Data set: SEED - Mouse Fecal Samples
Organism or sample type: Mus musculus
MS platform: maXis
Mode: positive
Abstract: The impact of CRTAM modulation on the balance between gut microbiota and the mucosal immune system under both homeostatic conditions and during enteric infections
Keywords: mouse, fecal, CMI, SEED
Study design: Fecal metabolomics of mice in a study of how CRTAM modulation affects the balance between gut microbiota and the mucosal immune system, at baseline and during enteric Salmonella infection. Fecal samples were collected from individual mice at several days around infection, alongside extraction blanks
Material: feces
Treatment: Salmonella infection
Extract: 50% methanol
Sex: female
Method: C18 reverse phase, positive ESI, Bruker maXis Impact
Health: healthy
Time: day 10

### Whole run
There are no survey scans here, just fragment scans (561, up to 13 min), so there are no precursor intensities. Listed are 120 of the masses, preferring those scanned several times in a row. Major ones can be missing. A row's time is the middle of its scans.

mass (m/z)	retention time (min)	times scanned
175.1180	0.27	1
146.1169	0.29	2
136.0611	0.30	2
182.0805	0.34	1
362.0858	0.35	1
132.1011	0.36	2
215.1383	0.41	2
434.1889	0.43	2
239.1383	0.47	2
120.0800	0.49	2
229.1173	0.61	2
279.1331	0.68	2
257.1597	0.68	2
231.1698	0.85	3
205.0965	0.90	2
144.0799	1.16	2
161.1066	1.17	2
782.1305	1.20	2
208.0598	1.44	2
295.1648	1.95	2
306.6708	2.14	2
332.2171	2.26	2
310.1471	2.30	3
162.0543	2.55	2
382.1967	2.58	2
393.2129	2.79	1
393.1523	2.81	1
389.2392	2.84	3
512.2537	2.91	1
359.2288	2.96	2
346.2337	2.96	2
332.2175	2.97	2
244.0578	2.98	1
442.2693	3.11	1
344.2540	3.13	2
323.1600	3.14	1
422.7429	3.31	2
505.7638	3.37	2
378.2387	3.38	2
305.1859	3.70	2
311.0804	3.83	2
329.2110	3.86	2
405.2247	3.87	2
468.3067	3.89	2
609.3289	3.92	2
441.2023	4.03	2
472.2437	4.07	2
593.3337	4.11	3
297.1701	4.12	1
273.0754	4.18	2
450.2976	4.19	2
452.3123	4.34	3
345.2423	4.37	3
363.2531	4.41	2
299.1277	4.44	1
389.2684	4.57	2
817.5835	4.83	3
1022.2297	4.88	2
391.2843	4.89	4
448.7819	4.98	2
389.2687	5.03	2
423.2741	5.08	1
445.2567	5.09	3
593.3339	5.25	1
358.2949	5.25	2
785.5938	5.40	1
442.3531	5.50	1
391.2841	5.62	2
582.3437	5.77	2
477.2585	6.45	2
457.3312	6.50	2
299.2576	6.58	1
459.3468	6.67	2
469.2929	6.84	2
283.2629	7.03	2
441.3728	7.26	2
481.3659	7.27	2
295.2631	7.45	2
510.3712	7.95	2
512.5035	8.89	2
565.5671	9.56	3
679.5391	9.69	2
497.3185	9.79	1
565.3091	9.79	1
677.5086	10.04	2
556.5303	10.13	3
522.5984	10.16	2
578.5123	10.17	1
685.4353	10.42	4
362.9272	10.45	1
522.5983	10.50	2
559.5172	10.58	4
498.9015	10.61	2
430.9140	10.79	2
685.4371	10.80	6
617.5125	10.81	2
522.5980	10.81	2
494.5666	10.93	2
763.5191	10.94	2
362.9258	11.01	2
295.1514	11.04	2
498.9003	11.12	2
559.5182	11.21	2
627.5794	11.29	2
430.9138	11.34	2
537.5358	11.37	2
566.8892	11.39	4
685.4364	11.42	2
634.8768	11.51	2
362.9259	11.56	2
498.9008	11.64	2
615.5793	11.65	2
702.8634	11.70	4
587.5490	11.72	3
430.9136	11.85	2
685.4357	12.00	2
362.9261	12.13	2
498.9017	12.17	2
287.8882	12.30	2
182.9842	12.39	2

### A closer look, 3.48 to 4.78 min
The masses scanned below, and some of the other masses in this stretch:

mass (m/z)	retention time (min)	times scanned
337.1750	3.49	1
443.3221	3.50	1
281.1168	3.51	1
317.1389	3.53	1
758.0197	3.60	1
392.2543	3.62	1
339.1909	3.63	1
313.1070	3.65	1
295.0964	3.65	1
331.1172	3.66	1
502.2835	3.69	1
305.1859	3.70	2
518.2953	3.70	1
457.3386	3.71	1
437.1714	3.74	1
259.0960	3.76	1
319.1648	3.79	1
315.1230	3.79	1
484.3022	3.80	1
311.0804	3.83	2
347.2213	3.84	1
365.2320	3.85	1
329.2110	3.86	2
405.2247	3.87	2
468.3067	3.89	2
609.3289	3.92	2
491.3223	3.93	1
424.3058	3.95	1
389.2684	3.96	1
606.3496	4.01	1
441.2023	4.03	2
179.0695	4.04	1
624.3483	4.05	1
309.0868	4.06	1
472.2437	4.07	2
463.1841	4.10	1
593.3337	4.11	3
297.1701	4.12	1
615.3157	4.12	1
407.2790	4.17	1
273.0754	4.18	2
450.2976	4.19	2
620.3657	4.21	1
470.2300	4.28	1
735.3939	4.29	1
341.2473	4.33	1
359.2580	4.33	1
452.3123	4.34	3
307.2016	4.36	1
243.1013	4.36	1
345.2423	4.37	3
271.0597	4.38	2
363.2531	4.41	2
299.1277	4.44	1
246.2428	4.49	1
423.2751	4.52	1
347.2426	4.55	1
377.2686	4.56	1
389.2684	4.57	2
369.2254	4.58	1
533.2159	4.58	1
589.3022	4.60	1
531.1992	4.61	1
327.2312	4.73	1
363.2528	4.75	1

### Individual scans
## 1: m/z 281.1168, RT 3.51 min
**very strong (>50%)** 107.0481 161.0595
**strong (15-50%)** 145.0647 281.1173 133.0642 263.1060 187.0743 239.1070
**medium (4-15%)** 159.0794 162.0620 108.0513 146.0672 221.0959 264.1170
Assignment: Ion formula C18H17O3+; adduct and structure open.
Peaks: 281.1173 C18H17O3+ (precursor) | 263.1060 C18H15O2+ (H2O lost) | 221.0959 C16H13O+ (C2H4O2 lost) | 187.0743 C12H11O2+ (C6H6O lost) | 161.0595 C10H9O2+ | 159.0794 C11H11O+ | 145.0647 C10H9O+ | 133.0642 C9H9O+ | 107.0481 C7H7O+

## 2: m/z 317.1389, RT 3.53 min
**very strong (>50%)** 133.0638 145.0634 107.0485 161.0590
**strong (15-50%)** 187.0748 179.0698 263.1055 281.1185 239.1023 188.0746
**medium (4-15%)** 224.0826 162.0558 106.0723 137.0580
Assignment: Ion C18H21O5+, likely [M+H]+ of C18H20O5; structure open.
Peaks: 263.1055 C18H15O2+ (3 H2O lost) | 224.0826 C15H12O2+• | 187.0748 C12H11O2+ | 179.0698 C10H11O3+ | 161.0590 C10H9O2+ | 145.0634 C10H9O+ | 137.0580 C8H9O2+ | 133.0638 C9H9O+ | 107.0485 C7H7O+

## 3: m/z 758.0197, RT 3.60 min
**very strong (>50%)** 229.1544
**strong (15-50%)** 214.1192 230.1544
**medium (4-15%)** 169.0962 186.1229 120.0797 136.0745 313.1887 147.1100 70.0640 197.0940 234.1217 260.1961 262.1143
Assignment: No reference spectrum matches. No confident formula. Fragments with one fitting formula: 169.0962 C8H13N2O2+, 120.0797 C8H10N+, 70.0640 C4H8N+.

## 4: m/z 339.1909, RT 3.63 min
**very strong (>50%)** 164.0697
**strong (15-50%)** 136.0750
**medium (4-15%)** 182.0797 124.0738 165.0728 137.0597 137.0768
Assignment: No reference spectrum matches. Formula candidates: C17H27N2O5+ 0.35. Fragments with one fitting formula: 137.0597 C8H9O2+, 136.0750 C8H10NO+.

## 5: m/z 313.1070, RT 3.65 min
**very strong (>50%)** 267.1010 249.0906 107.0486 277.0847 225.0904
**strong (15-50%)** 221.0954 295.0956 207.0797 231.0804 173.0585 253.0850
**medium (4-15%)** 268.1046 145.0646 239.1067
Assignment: Ion formula C18H17O5+; adduct and structure open.
Peaks: 295.0956 C18H15O4+ (H2O lost) | 277.0847 C18H13O3+ (2 H2O lost) | 267.1010 C17H15O3+ (CH2O2 lost) | 253.0850 C16H13O3+ (C2H4O2 lost) | 249.0906 C17H13O2+ (CH2O2 + H2O lost) | 231.0804 C17H11O+ | 225.0904 C15H13O2+ (C3H4O3 lost) | 221.0954 C16H13O+ (C2H4O4 lost) | 207.0797 C15H11O+ | 173.0585 C11H9O2+ | 145.0646 C10H9O+ | 107.0486 C7H7O+

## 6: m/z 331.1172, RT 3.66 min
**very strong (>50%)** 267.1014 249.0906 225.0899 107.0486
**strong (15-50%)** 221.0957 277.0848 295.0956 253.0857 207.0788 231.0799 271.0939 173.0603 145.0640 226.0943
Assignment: Ion C18H19O6+, likely [M+H]+ of C18H18O6; structure open.
Peaks: 295.0956 C18H15O4+ (2 H2O lost) | 277.0848 C18H13O3+ (3 H2O lost) | 271.0939 C16H15O4+ (C2H4O2 lost) | 267.1014 C17H15O3+ (CH2O2 + H2O lost) | 253.0857 C16H13O3+ (C2H6O3 lost) | 249.0906 C17H13O2+ | 231.0799 C17H11O+ | 225.0899 C15H13O2+ | 221.0957 C16H13O+ | 207.0788 C15H11O+ | 145.0640 C10H9O+ | 107.0486 C7H7O+

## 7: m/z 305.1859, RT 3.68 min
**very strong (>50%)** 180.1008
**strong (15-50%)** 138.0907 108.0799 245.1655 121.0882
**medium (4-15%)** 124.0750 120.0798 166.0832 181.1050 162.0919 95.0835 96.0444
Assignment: Ion formula C17H25N2O3+; adduct and structure open.
Peaks: 180.1008 C10H14NO2+ | 138.0907 C8H12NO+ | 124.0750 C7H10NO+ | 121.0882 C8H11N+• | 120.0798 C8H10N+ | 108.0799 C7H10N+ | 96.0444 C5H6NO+

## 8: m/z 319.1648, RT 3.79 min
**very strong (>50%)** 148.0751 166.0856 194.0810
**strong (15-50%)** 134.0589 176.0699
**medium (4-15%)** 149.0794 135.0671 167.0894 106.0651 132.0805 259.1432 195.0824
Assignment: Ion C17H23N2O4+, likely [M+H]+ of C17H22N2O4; structure open.
Peaks: 259.1432 C15H19N2O2+ (C2H4O2 lost) | 194.0810 C10H12NO3+ | 176.0699 C10H10NO2+ | 166.0856 C9H12NO2+ | 148.0751 C9H10NO+ | 134.0589 C8H8NO+ | 132.0805 C9H10N+ | 106.0651 C7H8N+

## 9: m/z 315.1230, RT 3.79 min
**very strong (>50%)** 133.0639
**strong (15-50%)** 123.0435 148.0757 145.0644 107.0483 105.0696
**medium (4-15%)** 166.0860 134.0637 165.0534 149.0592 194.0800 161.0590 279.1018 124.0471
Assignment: Ion C18H19O5+, likely [M+H]+ of C18H18O5; structure open. Likely class: Furanoid lignans.
Structure candidates for C18H18O5 [M+H]+, most likely first: 21% 5-Hydroxyenterolactone, O=C1OCC(Cc2cccc(O)c2)C1Cc1cc(O)cc(O)c1 | 10% 4'-Hydroxyenterolactone, O=C1OCC(Cc2ccc(O)c(O)c2)C1Cc1cccc(O)c1 | 8% 4-Hydroxyenterolactone, O=C1OCC(Cc2cccc(O)c2)C1Cc1ccc(O)c(O)c1 | 4% 2-Hydroxyenterolactone, O=C1OCC(Cc2cccc(O)c2)C1Cc1cccc(O)c1O | 4% 6-Hydroxyenterolactone, O=C1OCC(Cc2cccc(O)c2)C1Cc1cc(O)ccc1O | 53% other
Peaks: 165.0534 C9H9O3+ | 161.0590 C10H9O2+ | 149.0592 C9H9O2+ | 145.0644 C10H9O+ | 133.0639 C9H9O+ | 123.0435 C7H7O2+ | 107.0483 C7H7O+ | 105.0696 C8H9+

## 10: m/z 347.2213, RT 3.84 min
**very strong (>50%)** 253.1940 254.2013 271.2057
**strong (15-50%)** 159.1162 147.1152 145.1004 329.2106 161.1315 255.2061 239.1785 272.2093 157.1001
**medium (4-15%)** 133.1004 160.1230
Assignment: Ion formula C21H31O4+; adduct and structure open. Likely class: Steroids and steroid derivatives.
Peaks: 329.2106 C21H29O3+ (H2O lost) | 254.2013 C19H26+• | 253.1940 C19H25+ (C2H6O4 lost) | 239.1785 C18H23+ | 161.1315 C12H17+ | 160.1230 C12H16+• | 159.1162 C12H15+ | 157.1001 C12H13+ | 147.1152 C11H15+ | 145.1004 C11H13+ | 133.1004 C10H13+

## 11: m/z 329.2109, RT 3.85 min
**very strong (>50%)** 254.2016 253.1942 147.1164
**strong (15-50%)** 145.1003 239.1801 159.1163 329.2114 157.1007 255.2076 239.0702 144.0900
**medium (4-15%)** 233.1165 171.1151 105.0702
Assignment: Ion formula C21H29O3+; adduct and structure open. Likely class: Steroids and steroid derivatives.
Peaks: 329.2114 C21H29O3+ (precursor) | 254.2016 C19H26+• | 253.1942 C19H25+ (C2H4O3 lost) | 233.1165 C14H17O3+ (C7H12 lost) | 171.1151 C13H15+ | 159.1163 C12H15+ | 157.1007 C12H13+ | 147.1164 C11H15+ | 145.1003 C11H13+ | 105.0702 C8H9+

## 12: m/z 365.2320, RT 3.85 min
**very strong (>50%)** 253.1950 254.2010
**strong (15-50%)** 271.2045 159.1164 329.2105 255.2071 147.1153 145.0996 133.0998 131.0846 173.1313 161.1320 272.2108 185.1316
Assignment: Ion formula C21H33O5+; adduct and structure open. This ion alone may not settle the call.
Peaks: 329.2105 C21H29O3+ (2 H2O lost) | 271.2045 C19H27O+ (C2H6O4 lost) | 254.2010 C19H26+• | 253.1950 C19H25+ | 185.1316 C14H17+ | 173.1313 C13H17+ | 161.1320 C12H17+ | 159.1164 C12H15+ | 147.1153 C11H15+ | 145.0996 C11H13+ | 133.0998 C10H13+ | 131.0846 C10H11+

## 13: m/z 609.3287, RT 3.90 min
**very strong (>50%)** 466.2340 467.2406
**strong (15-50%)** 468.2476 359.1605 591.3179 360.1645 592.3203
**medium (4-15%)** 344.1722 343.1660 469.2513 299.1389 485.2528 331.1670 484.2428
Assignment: Ion C33H45N4O7+, likely [M+H]+ of C33H44N4O7; structure open. Likely class: Tetrapyrroles and derivatives.
Peaks: 485.2528 C28H37O7+ | 484.2428 C26H34N3O6+ | 468.2476 C26H34N3O5+ | 467.2406 C28H35O6+ | 466.2340 C31H32NO3+ | 359.1605 C22H21N3O2+• | 344.1722 C19H24N2O4+• | 331.1670 C23H23O2+ | 299.1389 C17H19N2O3+

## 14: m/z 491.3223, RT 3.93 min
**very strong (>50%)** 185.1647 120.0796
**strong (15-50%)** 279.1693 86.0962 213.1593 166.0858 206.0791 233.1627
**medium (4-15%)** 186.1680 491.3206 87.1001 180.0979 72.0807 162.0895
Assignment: Ion C26H43N4O5+, likely [M+H]+ of C26H42N4O5; structure open. Likely class: Polypeptides.
Peaks: 491.3206 C26H43N4O5+ (precursor) | 279.1693 C15H23N2O3+ | 233.1627 C14H21N2O+ | 213.1593 C11H21N2O2+ | 206.0791 C9H10N4O2+• | 185.1647 C10H21N2O+ | 180.0979 C5H14N3O4+ | 166.0858 C9H12NO2+ | 162.0895 C8H10N4+• | 120.0796 C8H10N+ | 86.0962 C5H12N+ | 72.0807 C4H10N+

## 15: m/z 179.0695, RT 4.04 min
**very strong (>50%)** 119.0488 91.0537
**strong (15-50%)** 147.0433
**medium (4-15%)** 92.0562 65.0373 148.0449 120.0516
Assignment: Tentatively Methyl 4-hydroxycinnamate, COC(=O)C=Cc1ccc(O)cc1 (C10H10O3, [M+H]+).
Structure candidates for C10H10O3 [M+H]+, most likely first: 68% Methyl 4-hydroxycinnamate, COC(=O)C=Cc1ccc(O)cc1 | 32% other
Peaks: 147.0433 C9H7O2+ (CH4O lost) | 119.0488 C8H7O+ (C2H4O2 lost) | 91.0537 C7H7+ (C3H4O3 lost) | 65.0373 C5H5+

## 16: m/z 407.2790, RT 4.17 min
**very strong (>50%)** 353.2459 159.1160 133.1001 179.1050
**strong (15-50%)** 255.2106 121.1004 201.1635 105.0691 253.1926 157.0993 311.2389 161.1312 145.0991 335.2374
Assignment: Ion C24H39O5+, likely [M+H]+ of C24H38O5; structure open. Likely class: Steroids and steroid derivatives.
Peaks: 353.2459 C24H33O2+ (3 H2O lost) | 255.2106 C19H27+ | 201.1635 C15H21+ | 179.1050 C11H15O2+ | 161.1312 C12H17+ | 159.1160 C12H15+ | 133.1001 C10H13+ | 121.1004 C9H13+ | 105.0691 C8H9+

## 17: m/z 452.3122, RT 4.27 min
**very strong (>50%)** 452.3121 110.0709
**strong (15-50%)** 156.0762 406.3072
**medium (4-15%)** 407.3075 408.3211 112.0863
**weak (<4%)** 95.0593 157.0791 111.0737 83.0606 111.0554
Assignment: Ion C24H42N3O5+, likely [M+H]+ of C24H41N3O5; structure open. Likely class: Carboxylic acids and derivatives.
Structure candidates for C24H41N3O5 [M+H]+, most likely first: 12% O=C(O)CCCCCCCCCCCCCCCCC(=O)NC(Cc1cnc[nH]1)C(=O)O (in silico) | 4% O=C(CCCCCCCC1OC1CCCCCCCCO)NC(Cc1cnc[nH]1)C(=O)O (in silico) | 84% other
Peaks: 452.3121 C24H42N3O5+ (precursor) | 408.3211 C23H42N3O3+ (CO2 lost) | 156.0762 C6H10N3O2+ | 112.0863 C5H10N3+ | 111.0554 C5H7N2O+ | 110.0709 C5H8N3+ | 95.0593 C5H7N2+ | 83.0606 C4H7N2+

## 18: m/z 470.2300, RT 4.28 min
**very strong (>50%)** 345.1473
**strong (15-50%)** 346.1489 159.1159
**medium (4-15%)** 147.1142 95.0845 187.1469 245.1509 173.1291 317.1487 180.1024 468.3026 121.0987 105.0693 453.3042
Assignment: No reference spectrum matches. No confident formula. Fragments with one fitting formula: 159.1159 C12H15+, 105.0693 C8H9+, 95.0845 C7H11+.

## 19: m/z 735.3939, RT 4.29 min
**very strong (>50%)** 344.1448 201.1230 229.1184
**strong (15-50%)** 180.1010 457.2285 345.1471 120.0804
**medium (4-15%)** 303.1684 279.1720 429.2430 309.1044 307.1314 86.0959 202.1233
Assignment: Ion C35H55N6O11+, likely [M+H]+ of C35H54N6O11; structure open.
Peaks: 307.1314 C20H19O3+ | 303.1684 C17H23N2O3+ | 279.1720 C20H23O+ | 229.1184 C11H13N6+ | 201.1230 C9H17N2O3+ | 180.1010 C10H14NO2+ | 120.0804 C8H10N+ | 86.0959 C5H12N+

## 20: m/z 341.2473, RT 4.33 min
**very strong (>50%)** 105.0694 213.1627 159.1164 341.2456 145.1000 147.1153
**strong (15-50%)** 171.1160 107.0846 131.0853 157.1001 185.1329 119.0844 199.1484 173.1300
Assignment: Ion formula C23H33O2+; adduct and structure open. Likely class: Steroids and steroid derivatives.
Peaks: 341.2456 C23H33O2+ (precursor) | 213.1627 C16H21+ | 171.1160 C13H15+ | 159.1164 C12H15+ | 157.1001 C12H13+ | 147.1153 C11H15+ | 145.1000 C11H13+ | 131.0853 C10H11+ | 119.0844 C9H11+ | 107.0846 C8H11+ | 105.0694 C8H9+

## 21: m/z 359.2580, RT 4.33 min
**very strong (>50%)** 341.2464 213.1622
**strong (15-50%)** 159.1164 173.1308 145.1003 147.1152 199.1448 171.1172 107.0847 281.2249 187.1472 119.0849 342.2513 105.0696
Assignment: Ion formula C23H35O3+; adduct and structure open. Likely class: Steroids and steroid derivatives.
Peaks: 341.2464 C23H33O2+ (H2O lost) | 281.2249 C21H29+ (C2H6O3 lost) | 213.1622 C16H21+ | 187.1472 C14H19+ | 173.1308 C13H17+ | 159.1164 C12H15+ | 147.1152 C11H15+ | 145.1003 C11H13+ | 119.0849 C9H11+ | 107.0847 C8H11+ | 105.0696 C8H9+

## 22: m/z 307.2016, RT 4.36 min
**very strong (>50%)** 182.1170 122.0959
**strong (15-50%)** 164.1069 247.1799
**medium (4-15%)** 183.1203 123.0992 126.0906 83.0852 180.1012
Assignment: Ion formula probably C17H27N2O3+.
Peaks: 247.1799 C15H23N2O+ (C2H4O2 lost) | 182.1170 C10H16NO2+ | 180.1012 C10H14NO2+ | 164.1069 C10H14NO+ | 126.0906 C7H12NO+ | 122.0959 C8H12N+ | 83.0852 C6H11+

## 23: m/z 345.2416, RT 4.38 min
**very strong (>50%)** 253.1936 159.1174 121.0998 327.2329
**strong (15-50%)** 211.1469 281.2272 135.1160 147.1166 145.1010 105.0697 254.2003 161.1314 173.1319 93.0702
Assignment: Ion formula C22H33O3+; adduct and structure open.
Structure candidates, most likely first: 17% Dinorhyocholic acid, CC(C(=O)O)C1CCC2C3C(O)C(O)C4CC(O)CCC4(C)C3CCC12C as [M+H-2H2O]+ | 9% CC1C(=O)OC2CC3C4CCC5CC6OC6CC5(C)C4CCC3(C)C21 as [M+H]+ | 7% CC1C(=O)OC2CC3C4CCC5CC(O)C(O)CC5(C)C4CCC3(C)C21 as [M+H-H2O]+ | 4% CC(C(=O)O)C1CCC2C3CC(=O)C45CC4CCC5(C)C3CCC12C as [M+H]+ | 4% CC1C(=O)OC2CC3C4CCC5CC(=O)CCC5(C)C4CCC3(C)C21 as [M+H]+ | 59% other
Peaks: 253.1936 C19H25+ (C3H8O3 lost) | 211.1469 C16H19+ | 173.1319 C13H17+ | 161.1314 C12H17+ | 147.1166 C11H15+ | 145.1010 C11H13+ | 135.1160 C10H15+ | 121.0998 C9H13+ | 105.0697 C8H9+ | 93.0702 C7H9+

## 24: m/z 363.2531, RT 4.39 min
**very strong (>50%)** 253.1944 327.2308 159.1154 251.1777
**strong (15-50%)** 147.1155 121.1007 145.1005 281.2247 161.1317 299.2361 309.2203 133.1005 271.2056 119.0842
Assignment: Ion formula C22H35O4+; adduct and structure open. Likely class: Steroids and steroid derivatives.
Peaks: 327.2308 C22H31O2+ (2 H2O lost) | 309.2203 C22H29O+ (3 H2O lost) | 299.2361 C21H31O+ (CH2O2 + H2O lost) | 281.2247 C21H29+ | 271.2056 C19H27O+ (C3H8O3 lost) | 253.1944 C19H25+ | 251.1777 C19H23+ | 161.1317 C12H17+ | 159.1154 C12H15+ | 147.1155 C11H15+ | 145.1005 C11H13+ | 133.1005 C10H13+ | 121.1007 C9H13+ | 119.0842 C9H11+

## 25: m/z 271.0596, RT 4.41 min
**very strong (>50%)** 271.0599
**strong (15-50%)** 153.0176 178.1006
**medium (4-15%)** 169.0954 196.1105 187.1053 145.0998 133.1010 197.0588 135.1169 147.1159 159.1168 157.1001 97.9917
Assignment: Ion formula C15H11O5+; adduct and structure open. A better scan would help confirm this.

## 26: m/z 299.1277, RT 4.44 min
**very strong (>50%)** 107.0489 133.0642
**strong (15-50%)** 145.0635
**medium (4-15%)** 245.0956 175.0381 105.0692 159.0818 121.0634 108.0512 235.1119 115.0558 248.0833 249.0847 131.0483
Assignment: Level 3: C18H18O4 | [M+H]+ | Enterolactone or isomer | Oc1cccc(CC2C(=O)OCC2Cc2cccc(O)c2)c1. Class: Lignans, neolignans and related compounds / Furanoid lignans.
Peaks: 245.0956 C18H13O+ (3 H2O lost) | 145.0635 C10H9O+ | 133.0642 C9H9O+ | 131.0483 C9H7O+ | 121.0634 C8H9O+ | 107.0489 C7H7O+ | 105.0692 C8H9+

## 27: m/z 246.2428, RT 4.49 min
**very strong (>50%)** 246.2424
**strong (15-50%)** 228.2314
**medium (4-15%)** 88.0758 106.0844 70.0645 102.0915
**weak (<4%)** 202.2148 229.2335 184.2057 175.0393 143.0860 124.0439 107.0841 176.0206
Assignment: Ion C14H32NO2+, likely [M+H]+ of C14H31NO2; structure open. A better scan would help confirm this.
Structure candidates, most likely first: 9% 3-(undecylamino)propane-1,2-diol, CCCCCCCCCCCNCC(O)CO as [M+H]+ | 8% Myristic acid, CCCCCCCCCCCCCC(=O)O as [M+NH4]+ | 5% CCCCCCCCCCOCC(O)CNC as [M+H]+ (in silico) | 78% other
Peaks: 246.2424 C14H32NO2+ (precursor) | 228.2314 C14H30NO+ (H2O lost) | 202.2148 C12H28NO+ (C2H4O lost) | 184.2057 C12H26N+ (C2H6O2 lost) | 107.0841 C8H11+ | 102.0915 C5H12NO+ | 88.0758 C4H10NO+ | 70.0645 C4H8N+

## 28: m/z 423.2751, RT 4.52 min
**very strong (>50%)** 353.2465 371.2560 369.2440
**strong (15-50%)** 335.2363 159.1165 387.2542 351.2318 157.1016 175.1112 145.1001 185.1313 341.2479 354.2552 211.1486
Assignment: Ion formula probably C24H39O6+.

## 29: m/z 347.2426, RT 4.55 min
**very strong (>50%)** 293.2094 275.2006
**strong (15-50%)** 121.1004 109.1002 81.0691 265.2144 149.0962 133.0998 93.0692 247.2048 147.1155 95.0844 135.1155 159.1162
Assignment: Ion C18H35O6+, likely [M+H]+ of C18H34O6; structure open. Likely class: Fatty Acyls.
Peaks: 293.2094 C18H29O3+ (3 H2O lost) | 265.2144 C17H29O2+ | 247.2048 C17H27O+ | 159.1162 C12H15+ | 149.0962 C10H13O+ | 147.1155 C11H15+ | 135.1155 C10H15+ | 133.0998 C10H13+ | 121.1004 C9H13+ | 109.1002 C8H13+ | 95.0844 C7H11+ | 93.0692 C7H9+ | 81.0691 C6H9+

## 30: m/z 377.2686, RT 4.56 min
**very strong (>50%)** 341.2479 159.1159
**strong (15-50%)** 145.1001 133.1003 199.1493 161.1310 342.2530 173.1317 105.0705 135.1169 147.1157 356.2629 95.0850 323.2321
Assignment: Ion formula C23H37O4+; adduct and structure open.

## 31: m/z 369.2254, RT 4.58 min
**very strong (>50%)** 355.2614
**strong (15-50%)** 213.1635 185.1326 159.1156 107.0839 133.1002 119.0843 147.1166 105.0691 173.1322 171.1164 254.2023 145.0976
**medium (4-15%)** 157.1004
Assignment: Comes out with scan 29, and together they fit one molecule, C18H34O6, as [M+H]+ there and [M+Na]+ here. That would make the ion C18H34NaO6+.
Peaks: 213.1635 C16H21+ | 185.1326 C14H17+ | 173.1322 C13H17+ | 171.1164 C13H15+ | 159.1156 C12H15+ | 157.1004 C12H13+ | 147.1166 C11H15+ | 133.1002 C10H13+ | 119.0843 C9H11+ | 105.0691 C8H9+

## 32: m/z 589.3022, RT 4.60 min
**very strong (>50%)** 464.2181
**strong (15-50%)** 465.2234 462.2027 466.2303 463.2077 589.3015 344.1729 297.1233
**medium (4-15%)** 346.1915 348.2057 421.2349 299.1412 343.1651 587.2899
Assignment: Ion C33H41N4O6+, likely [M+H]+ of C33H40N4O6; structure open. Likely class: Tetrapyrroles and derivatives.
Structure candidates for C33H40N4O6 [M+H]+, most likely first: 13% CC=C1C(=CC2=NC(=Cc3[nH]c(CC4NC(=O)C(CC)=C4C)c(C)c3CCC(=O)O)C(CCC(=O)O)=C2C)NC(=O)C1C (in silico) | 87% other
Peaks: 589.3015 C33H41N4O6+ (precursor) | 466.2303 C26H32N3O5+ | 464.2181 C31H30NO3+ | 462.2027 C31H28NO3+ | 348.2057 C22H26N3O+ | 346.1915 C24H26O2+• | 344.1729 C22H22N3O+ | 343.1651 C19H23N2O4+ | 299.1412 C22H19O+ | 297.1233 C17H17N2O3+

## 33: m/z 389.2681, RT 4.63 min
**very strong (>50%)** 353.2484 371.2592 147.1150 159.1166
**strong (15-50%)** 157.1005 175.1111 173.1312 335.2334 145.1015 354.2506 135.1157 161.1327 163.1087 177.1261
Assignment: Ion formula C24H37O4+; adduct and structure open. Likely class: Steroids and steroid derivatives.
Peaks: 177.1261 C12H17O+ | 175.1111 C12H15O+ | 173.1312 C13H17+ | 159.1166 C12H15+ | 157.1005 C12H13+ | 145.1015 C11H13+ | 135.1157 C10H15+

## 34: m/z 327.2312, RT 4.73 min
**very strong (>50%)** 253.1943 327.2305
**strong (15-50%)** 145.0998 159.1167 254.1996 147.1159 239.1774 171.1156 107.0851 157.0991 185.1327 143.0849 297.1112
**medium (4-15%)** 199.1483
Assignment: Ion formula C22H31O2+; adduct and structure open.
Peaks: 327.2305 C22H31O2+ (precursor) | 253.1943 C19H25+ (C3H6O2 lost) | 239.1774 C18H23+ (C4H8O2 lost) | 171.1156 C13H15+ | 159.1167 C12H15+ | 147.1159 C11H15+ | 145.0998 C11H13+ | 143.0849 C11H11+ | 107.0851 C8H11+

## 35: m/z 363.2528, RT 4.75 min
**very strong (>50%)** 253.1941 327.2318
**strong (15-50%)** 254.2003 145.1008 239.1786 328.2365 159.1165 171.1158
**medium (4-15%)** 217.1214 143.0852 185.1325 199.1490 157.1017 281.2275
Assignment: Ion formula C22H35O4+; adduct and structure open. Likely class: Steroids and steroid derivatives.
Structure candidates, most likely first: 41% Bisnorcholic acid, CC(C(=O)O)C1CCC2C3C(O)CC4CC(O)CCC4(C)C3CC(O)C12C as [M+H-H2O]+ | 12% Dinoravicholic acid, CC(C(=O)O)C1C(O)CC2C3C(O)CC4CC(O)CCC4(C)C3CCC21C as [M+H-H2O]+ | 4% CC1C(=O)OC2CC3C4CCC5CC(O)CCC5(C)C4CC(O)C3(C)C21 as [M+H]+ | 43% other
Peaks: 327.2318 C22H31O2+ (2 H2O lost) | 253.1941 C19H25+ | 217.1214 C14H17O2+ | 185.1325 C14H17+ | 171.1158 C13H15+ | 159.1165 C12H15+ | 145.1008 C11H13+ | 143.0852 C11H11+

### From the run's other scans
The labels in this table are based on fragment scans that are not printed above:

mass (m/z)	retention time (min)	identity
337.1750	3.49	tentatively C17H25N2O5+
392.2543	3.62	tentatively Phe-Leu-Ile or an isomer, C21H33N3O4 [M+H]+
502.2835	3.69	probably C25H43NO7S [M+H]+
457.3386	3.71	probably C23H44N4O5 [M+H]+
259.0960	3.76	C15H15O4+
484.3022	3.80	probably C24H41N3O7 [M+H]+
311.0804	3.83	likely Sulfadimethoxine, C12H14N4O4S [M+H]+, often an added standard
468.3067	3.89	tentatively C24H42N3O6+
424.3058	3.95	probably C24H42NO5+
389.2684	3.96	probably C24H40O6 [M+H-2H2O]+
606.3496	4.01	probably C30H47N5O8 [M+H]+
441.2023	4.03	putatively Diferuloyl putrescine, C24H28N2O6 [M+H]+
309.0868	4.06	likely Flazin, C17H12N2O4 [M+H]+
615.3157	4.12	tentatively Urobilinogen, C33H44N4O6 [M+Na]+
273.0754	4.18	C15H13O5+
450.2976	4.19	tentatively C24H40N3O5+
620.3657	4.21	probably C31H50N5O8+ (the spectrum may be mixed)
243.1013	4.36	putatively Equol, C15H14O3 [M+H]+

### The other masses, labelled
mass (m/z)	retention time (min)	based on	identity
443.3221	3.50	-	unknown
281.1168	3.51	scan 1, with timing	probably [M+H-2H2O]+ of the molecule that gives 317.1389 (C18H20O5)
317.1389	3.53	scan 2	probably C18H20O5 [M+H]+
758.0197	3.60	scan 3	unknown
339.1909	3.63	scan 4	unknown
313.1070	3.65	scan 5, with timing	probably [M+H-H2O]+ of the molecule that gives 331.1172 (C18H18O6)
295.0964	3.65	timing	probably [M+H-2H2O]+ of the molecule that gives 331.1172 (C18H18O6)
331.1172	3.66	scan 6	probably C18H18O6 [M+H]+
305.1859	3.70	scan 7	C17H25N2O3+
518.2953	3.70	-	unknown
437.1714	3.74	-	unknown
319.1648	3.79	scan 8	probably C17H22N2O4 [M+H]+
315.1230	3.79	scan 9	probably C18H18O5 [M+H]+
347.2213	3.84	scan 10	C21H31O4+
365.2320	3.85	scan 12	probably C21H33O5+
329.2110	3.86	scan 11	C21H29O3+
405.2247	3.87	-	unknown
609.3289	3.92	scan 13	probably C33H44N4O7 [M+H]+
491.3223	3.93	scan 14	probably C26H42N4O5 [M+H]+
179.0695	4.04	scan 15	tentatively Methyl 4-hydroxycinnamate, C10H10O3 [M+H]+
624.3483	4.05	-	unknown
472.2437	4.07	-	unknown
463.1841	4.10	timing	probably [M+Na]+ of the molecule that gives 441.2023 (putatively Diferuloyl putrescine)
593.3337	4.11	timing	probably [M+H]+ of the molecule that gives 615.3157 (tentatively Urobilinogen)
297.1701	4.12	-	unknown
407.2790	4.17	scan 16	probably C24H38O5 [M+H]+
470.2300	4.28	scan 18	unknown
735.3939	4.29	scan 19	probably C35H54N6O11 [M+H]+
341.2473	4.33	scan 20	C23H33O2+
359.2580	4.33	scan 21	C23H35O3+
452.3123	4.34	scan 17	probably C24H41N3O5 [M+H]+
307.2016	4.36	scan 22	tentatively C17H27N2O3+
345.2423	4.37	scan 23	C22H33O3+
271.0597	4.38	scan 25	probably C15H11O5+
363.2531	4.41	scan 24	C22H35O4+
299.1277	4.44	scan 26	tentatively Enterolactone or an isomer, C18H18O4 [M+H]+
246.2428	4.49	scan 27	probably C14H31NO2 [M+H]+
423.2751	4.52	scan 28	tentatively C24H39O6+
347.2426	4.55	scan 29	probably C18H34O6 [M+H]+
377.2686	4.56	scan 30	probably C23H37O4+
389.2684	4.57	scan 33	C24H37O4+
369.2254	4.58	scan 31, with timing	probably [M+Na]+ of the molecule that gives 347.2426 (C18H34O6)
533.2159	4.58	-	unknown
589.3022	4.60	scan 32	probably C33H40N4O6 [M+H]+
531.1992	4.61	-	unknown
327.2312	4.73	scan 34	C22H31O2+
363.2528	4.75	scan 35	C22H35O4+

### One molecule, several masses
- At 3.53 min, 2 masses probably come from one molecule, C18H20O5: 317.1389 [M+H]+ and 281.1168 [M+H-2H2O]+.
- At 3.66 min, 3 masses probably come from one molecule, C18H18O6: 331.1172 [M+H]+, 313.1070 [M+H-H2O]+ and 295.0964 [M+H-2H2O]+.
- At 4.03 min, 2 masses probably come from one molecule, putatively Diferuloyl putrescine (C24H28N2O6): 441.2023 [M+H]+ and 463.1841 [M+Na]+.
- At 4.12 min, 2 masses probably come from one molecule, tentatively Urobilinogen (C33H44N4O6): 615.3157 [M+Na]+ and 593.3337 [M+H]+.
- At 4.55 min, 2 masses probably come from one molecule, C18H34O6: 347.2426 [M+H]+ and 369.2254 [M+Na]+.